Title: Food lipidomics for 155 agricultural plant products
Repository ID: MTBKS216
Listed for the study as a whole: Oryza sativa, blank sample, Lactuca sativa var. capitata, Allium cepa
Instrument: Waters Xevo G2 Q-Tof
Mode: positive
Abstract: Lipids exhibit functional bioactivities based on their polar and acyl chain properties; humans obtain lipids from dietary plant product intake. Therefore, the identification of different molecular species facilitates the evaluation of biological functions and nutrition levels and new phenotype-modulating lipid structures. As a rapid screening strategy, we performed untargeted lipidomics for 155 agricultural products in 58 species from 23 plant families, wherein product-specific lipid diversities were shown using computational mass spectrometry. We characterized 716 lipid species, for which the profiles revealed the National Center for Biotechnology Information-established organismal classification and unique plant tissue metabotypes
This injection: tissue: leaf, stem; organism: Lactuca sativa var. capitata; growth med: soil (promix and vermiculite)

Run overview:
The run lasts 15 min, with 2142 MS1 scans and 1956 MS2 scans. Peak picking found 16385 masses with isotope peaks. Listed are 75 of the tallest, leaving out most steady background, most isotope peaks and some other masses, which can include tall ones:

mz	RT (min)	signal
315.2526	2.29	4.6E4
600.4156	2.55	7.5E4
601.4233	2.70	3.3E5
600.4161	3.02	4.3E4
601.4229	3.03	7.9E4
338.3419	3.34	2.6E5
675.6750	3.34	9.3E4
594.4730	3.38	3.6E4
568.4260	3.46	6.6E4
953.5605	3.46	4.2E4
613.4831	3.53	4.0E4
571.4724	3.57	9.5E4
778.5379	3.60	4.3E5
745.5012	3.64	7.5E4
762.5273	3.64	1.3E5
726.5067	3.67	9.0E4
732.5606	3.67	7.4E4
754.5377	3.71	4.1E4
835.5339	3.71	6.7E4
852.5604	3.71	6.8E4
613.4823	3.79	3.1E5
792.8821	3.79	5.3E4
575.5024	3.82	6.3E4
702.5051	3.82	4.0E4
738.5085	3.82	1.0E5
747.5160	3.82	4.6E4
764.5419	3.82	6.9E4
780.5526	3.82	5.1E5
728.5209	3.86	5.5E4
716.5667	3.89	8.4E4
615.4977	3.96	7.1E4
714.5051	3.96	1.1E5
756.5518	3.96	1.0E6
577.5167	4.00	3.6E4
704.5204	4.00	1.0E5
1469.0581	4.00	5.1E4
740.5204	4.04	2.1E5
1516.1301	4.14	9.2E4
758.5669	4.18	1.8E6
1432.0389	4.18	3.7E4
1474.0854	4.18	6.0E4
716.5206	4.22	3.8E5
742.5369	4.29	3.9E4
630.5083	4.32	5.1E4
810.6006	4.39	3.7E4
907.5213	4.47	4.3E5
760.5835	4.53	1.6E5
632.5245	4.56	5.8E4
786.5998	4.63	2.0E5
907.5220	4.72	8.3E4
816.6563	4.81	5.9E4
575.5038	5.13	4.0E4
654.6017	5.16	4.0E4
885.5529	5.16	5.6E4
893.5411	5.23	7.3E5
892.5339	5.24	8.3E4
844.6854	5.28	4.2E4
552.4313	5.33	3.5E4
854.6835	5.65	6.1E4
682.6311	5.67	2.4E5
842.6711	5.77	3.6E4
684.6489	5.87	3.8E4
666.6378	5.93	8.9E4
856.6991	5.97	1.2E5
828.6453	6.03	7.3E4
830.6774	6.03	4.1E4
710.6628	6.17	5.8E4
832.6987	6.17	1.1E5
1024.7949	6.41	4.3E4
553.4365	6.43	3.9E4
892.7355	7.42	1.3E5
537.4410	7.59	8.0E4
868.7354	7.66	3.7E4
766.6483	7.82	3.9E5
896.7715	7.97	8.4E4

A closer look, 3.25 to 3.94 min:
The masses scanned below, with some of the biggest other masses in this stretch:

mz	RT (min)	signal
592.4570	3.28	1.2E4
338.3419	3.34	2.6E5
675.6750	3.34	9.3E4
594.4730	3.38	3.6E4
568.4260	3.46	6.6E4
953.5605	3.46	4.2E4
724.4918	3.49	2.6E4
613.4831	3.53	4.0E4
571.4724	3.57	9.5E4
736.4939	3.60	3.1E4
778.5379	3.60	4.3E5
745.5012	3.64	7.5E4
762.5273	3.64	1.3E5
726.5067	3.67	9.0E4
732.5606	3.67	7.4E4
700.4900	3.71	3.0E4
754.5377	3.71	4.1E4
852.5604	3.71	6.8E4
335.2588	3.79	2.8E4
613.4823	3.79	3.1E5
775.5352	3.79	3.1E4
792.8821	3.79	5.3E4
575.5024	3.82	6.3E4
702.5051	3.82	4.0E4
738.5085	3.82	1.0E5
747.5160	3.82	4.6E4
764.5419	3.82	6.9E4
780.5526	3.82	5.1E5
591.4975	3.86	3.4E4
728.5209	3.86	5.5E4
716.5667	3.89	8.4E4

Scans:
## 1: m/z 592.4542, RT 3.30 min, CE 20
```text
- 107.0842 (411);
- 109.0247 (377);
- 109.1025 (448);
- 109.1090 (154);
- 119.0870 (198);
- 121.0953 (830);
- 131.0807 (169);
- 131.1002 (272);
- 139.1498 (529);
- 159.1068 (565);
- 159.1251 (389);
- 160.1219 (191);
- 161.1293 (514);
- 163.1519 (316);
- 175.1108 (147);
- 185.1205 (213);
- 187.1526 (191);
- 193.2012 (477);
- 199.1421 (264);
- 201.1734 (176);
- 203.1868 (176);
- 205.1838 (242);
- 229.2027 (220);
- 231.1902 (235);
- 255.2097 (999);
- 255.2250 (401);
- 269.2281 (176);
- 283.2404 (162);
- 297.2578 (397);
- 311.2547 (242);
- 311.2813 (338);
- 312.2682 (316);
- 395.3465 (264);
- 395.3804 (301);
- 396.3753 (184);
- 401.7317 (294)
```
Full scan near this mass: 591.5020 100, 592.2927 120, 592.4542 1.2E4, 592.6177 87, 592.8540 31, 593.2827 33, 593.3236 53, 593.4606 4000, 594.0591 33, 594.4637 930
Composition C35H62NO6+; not identified further. A better scan would help confirm this. (p = 0.95)

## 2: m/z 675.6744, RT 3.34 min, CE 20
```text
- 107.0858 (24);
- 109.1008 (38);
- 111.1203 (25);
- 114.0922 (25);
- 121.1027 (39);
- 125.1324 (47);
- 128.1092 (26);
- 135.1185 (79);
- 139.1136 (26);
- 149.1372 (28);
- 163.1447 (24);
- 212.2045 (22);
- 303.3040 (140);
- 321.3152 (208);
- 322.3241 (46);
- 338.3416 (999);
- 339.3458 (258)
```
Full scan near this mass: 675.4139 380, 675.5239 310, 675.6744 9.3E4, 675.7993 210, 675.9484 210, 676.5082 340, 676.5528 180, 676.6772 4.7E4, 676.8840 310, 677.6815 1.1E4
Peaks explained: 338.3416 C22H44NO+, 321.3152 C22H41O+, 135.1185 C10H15+, 125.1324 C9H17+. Composition C44H87N2O2+; not identified further. (p = 0.99) Likely class: Fatty Acyls.

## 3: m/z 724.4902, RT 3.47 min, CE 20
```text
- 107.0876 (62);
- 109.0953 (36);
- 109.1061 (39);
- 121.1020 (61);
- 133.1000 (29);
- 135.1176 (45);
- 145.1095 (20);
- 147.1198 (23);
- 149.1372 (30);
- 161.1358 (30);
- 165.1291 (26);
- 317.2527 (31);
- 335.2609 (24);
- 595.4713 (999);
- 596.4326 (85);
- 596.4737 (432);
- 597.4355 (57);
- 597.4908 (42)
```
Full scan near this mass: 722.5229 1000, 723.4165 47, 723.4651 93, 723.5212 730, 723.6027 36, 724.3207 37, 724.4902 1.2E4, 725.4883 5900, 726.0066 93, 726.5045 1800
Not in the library, but it fragments like PE 36:6 offset by -12.0000 = -C. 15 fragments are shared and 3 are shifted. Ion C40H71NO8P+, neutral C40H70NO8P. The formula is firmer than the structure.

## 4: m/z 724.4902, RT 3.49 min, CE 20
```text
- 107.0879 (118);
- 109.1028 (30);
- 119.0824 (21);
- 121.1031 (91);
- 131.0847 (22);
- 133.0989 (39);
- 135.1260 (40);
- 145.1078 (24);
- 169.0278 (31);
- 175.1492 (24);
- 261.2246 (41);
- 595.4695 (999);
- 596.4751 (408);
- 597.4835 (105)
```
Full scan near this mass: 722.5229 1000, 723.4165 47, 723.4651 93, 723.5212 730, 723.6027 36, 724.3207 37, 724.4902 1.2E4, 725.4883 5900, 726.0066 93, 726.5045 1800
Composition C40H71NO8P+; not identified further.

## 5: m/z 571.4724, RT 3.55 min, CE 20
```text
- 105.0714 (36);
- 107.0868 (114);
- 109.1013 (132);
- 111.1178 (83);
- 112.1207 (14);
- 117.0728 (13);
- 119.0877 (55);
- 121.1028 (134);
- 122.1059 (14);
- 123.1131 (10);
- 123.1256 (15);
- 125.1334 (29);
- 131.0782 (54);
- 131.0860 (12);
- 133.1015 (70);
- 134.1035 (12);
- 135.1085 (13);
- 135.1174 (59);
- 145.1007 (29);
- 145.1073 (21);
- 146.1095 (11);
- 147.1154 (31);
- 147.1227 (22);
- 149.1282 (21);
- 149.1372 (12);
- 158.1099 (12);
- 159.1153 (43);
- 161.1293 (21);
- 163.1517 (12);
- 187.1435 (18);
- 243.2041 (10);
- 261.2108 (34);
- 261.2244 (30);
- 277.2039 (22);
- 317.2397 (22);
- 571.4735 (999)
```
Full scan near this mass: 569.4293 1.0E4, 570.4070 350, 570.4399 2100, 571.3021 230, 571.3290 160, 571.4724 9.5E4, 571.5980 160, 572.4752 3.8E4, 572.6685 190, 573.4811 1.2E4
Ion formula probably C37H63O4+. A better scan would help confirm this. (p = 0.80)

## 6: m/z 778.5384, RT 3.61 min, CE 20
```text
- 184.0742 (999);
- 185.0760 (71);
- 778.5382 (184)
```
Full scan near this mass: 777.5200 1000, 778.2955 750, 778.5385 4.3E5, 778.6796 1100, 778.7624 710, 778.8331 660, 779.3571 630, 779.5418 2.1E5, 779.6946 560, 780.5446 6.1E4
Ion C44H77NO8P+, likely [M+H]+ of C44H76NO8P; structure open. (p = 0.96)

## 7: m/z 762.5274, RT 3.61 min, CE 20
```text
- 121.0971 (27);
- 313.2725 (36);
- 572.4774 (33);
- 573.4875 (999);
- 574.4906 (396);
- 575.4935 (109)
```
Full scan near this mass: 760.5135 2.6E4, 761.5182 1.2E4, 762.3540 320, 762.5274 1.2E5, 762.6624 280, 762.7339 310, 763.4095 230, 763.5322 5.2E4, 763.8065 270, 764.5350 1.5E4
Composition C40H77NO10P+; not identified further. (p = 0.98)

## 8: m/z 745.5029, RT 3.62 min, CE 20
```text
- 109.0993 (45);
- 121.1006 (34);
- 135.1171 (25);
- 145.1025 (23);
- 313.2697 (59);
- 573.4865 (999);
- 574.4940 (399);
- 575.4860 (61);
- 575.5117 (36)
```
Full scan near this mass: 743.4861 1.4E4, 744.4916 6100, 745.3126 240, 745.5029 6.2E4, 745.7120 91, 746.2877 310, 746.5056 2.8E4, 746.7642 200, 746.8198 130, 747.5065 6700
Fragments: 573.4865 C37H65O4+, 109.0993 C8H13+. Ion C40H74O10P+, likely [M+H]+ of C40H73O10P; structure open. (p = 0.98) Likely class: Glycerophospholipids.

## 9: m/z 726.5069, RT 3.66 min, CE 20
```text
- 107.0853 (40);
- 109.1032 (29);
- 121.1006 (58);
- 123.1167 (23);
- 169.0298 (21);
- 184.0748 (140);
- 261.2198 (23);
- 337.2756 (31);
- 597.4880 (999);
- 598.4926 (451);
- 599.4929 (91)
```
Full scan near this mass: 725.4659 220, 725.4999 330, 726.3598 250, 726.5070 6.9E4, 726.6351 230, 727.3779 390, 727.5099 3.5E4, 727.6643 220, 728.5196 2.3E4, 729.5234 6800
Composition C40H73NO8P+; not identified further. (p = 0.98)

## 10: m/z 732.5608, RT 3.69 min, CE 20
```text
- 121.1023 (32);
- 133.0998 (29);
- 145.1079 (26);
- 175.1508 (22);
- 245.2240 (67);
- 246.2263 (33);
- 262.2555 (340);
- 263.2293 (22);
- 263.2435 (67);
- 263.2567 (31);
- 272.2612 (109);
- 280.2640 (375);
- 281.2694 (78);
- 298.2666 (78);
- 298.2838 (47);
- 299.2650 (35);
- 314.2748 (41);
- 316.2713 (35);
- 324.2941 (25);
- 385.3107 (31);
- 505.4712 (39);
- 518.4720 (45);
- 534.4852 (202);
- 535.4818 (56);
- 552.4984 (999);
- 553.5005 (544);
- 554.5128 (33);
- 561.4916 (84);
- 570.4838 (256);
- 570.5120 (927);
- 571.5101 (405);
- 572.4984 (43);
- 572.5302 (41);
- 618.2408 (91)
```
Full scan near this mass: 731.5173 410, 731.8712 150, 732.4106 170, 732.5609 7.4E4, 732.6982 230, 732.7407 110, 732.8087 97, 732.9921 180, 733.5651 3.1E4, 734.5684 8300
Fragments: 570.5120 C34H68NO5+, 553.5005 C38H65O2+, 552.4984 C34H66NO4+. Ion C40H78NO10+, likely [M+H]+ of C40H77NO10; structure open. (p = 0.94)

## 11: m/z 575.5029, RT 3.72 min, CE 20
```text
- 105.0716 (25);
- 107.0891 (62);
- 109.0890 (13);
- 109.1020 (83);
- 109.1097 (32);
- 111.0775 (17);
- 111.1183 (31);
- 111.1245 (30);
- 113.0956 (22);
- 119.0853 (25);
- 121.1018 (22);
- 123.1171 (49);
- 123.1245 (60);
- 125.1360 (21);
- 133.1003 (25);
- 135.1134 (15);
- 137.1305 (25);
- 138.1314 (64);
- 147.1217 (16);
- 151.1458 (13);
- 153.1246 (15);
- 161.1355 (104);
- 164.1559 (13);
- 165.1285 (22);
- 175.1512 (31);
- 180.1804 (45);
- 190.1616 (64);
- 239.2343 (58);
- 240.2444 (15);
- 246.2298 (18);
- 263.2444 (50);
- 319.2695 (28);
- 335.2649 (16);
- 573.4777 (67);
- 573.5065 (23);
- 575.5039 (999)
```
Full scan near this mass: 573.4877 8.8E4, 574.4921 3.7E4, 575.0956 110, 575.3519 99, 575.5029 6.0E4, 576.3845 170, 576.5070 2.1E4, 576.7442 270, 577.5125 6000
Ion formula probably C37H67O4+. A better scan would help confirm this.

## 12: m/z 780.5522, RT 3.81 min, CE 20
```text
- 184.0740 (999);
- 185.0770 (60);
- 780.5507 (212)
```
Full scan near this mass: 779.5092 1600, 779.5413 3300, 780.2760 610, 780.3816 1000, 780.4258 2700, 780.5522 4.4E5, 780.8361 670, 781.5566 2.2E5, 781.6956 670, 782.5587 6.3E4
Ion C44H79NO8P+, likely [M+H]+ of C44H78NO8P; structure open. (p = 0.99)

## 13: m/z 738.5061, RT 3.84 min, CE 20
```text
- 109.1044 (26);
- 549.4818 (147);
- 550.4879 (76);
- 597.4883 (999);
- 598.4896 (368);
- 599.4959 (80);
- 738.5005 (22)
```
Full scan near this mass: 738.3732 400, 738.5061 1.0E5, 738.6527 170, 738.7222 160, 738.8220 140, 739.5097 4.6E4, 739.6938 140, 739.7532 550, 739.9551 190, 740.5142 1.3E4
Level 3: PE 36:5 | C41H72NO8P | [M+H]+.

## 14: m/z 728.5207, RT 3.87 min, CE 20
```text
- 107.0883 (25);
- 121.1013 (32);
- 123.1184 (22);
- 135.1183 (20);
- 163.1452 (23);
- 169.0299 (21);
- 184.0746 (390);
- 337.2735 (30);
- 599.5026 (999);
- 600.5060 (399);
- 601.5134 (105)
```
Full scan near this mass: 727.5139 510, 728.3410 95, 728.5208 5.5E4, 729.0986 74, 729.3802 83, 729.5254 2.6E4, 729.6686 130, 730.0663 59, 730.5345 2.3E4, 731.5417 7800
Ion formula probably C40H75NO8P+. (p = 0.64)

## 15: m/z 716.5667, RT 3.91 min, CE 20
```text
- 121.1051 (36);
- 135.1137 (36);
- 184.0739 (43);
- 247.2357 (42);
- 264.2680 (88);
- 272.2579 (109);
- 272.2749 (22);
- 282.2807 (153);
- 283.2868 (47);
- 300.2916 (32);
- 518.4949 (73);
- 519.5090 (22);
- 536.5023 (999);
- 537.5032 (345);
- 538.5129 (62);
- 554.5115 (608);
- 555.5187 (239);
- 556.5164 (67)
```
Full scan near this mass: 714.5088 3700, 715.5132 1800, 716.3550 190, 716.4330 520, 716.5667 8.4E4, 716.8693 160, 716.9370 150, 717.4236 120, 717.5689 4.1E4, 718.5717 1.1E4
Assigned ions: 555.5187 C38H67O2+, 554.5115 C34H68NO4+, 536.5023 C34H66NO3+, 282.2807 C18H36NO+. Ion C40H78NO9+, likely [M+H]+ of C40H77NO9; structure open. (p = 0.98)

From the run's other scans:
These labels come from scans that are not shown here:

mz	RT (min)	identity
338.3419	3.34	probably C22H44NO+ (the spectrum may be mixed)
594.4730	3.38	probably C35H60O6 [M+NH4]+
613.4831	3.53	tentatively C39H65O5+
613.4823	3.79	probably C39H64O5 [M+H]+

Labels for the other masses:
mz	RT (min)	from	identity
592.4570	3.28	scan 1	probably C35H62NO6+
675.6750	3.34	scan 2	C44H87N2O2+
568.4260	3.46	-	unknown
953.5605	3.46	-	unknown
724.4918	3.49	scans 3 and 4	C40H71NO8P+
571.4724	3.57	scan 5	tentatively C37H63O4+
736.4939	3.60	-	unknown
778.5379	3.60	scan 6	probably C44H76NO8P [M+H]+
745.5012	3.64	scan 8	probably C40H73O10P [M+H]+
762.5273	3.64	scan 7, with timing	probably [M+NH4]+ of the molecule that gives 745.5012 (C40H73O10P)
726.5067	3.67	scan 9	C40H73NO8P+
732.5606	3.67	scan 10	probably C40H77NO10 [M+H]+
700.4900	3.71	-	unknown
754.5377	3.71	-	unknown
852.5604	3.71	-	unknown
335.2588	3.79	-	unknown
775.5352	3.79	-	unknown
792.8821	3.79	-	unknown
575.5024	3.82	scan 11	tentatively C37H67O4+
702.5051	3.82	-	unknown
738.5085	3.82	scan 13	PE 36:5, C41H72NO8P [M+H]+
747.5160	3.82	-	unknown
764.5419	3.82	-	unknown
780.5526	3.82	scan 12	probably C44H78NO8P [M+H]+
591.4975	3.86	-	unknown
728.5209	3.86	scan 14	tentatively C40H75NO8P+
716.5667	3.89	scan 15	probably C40H77NO9 [M+H]+

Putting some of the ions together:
- At 3.64 min, 2 masses probably come from one molecule, C40H73O10P: 745.5012 [M+H]+ and 762.5273 [M+NH4]+.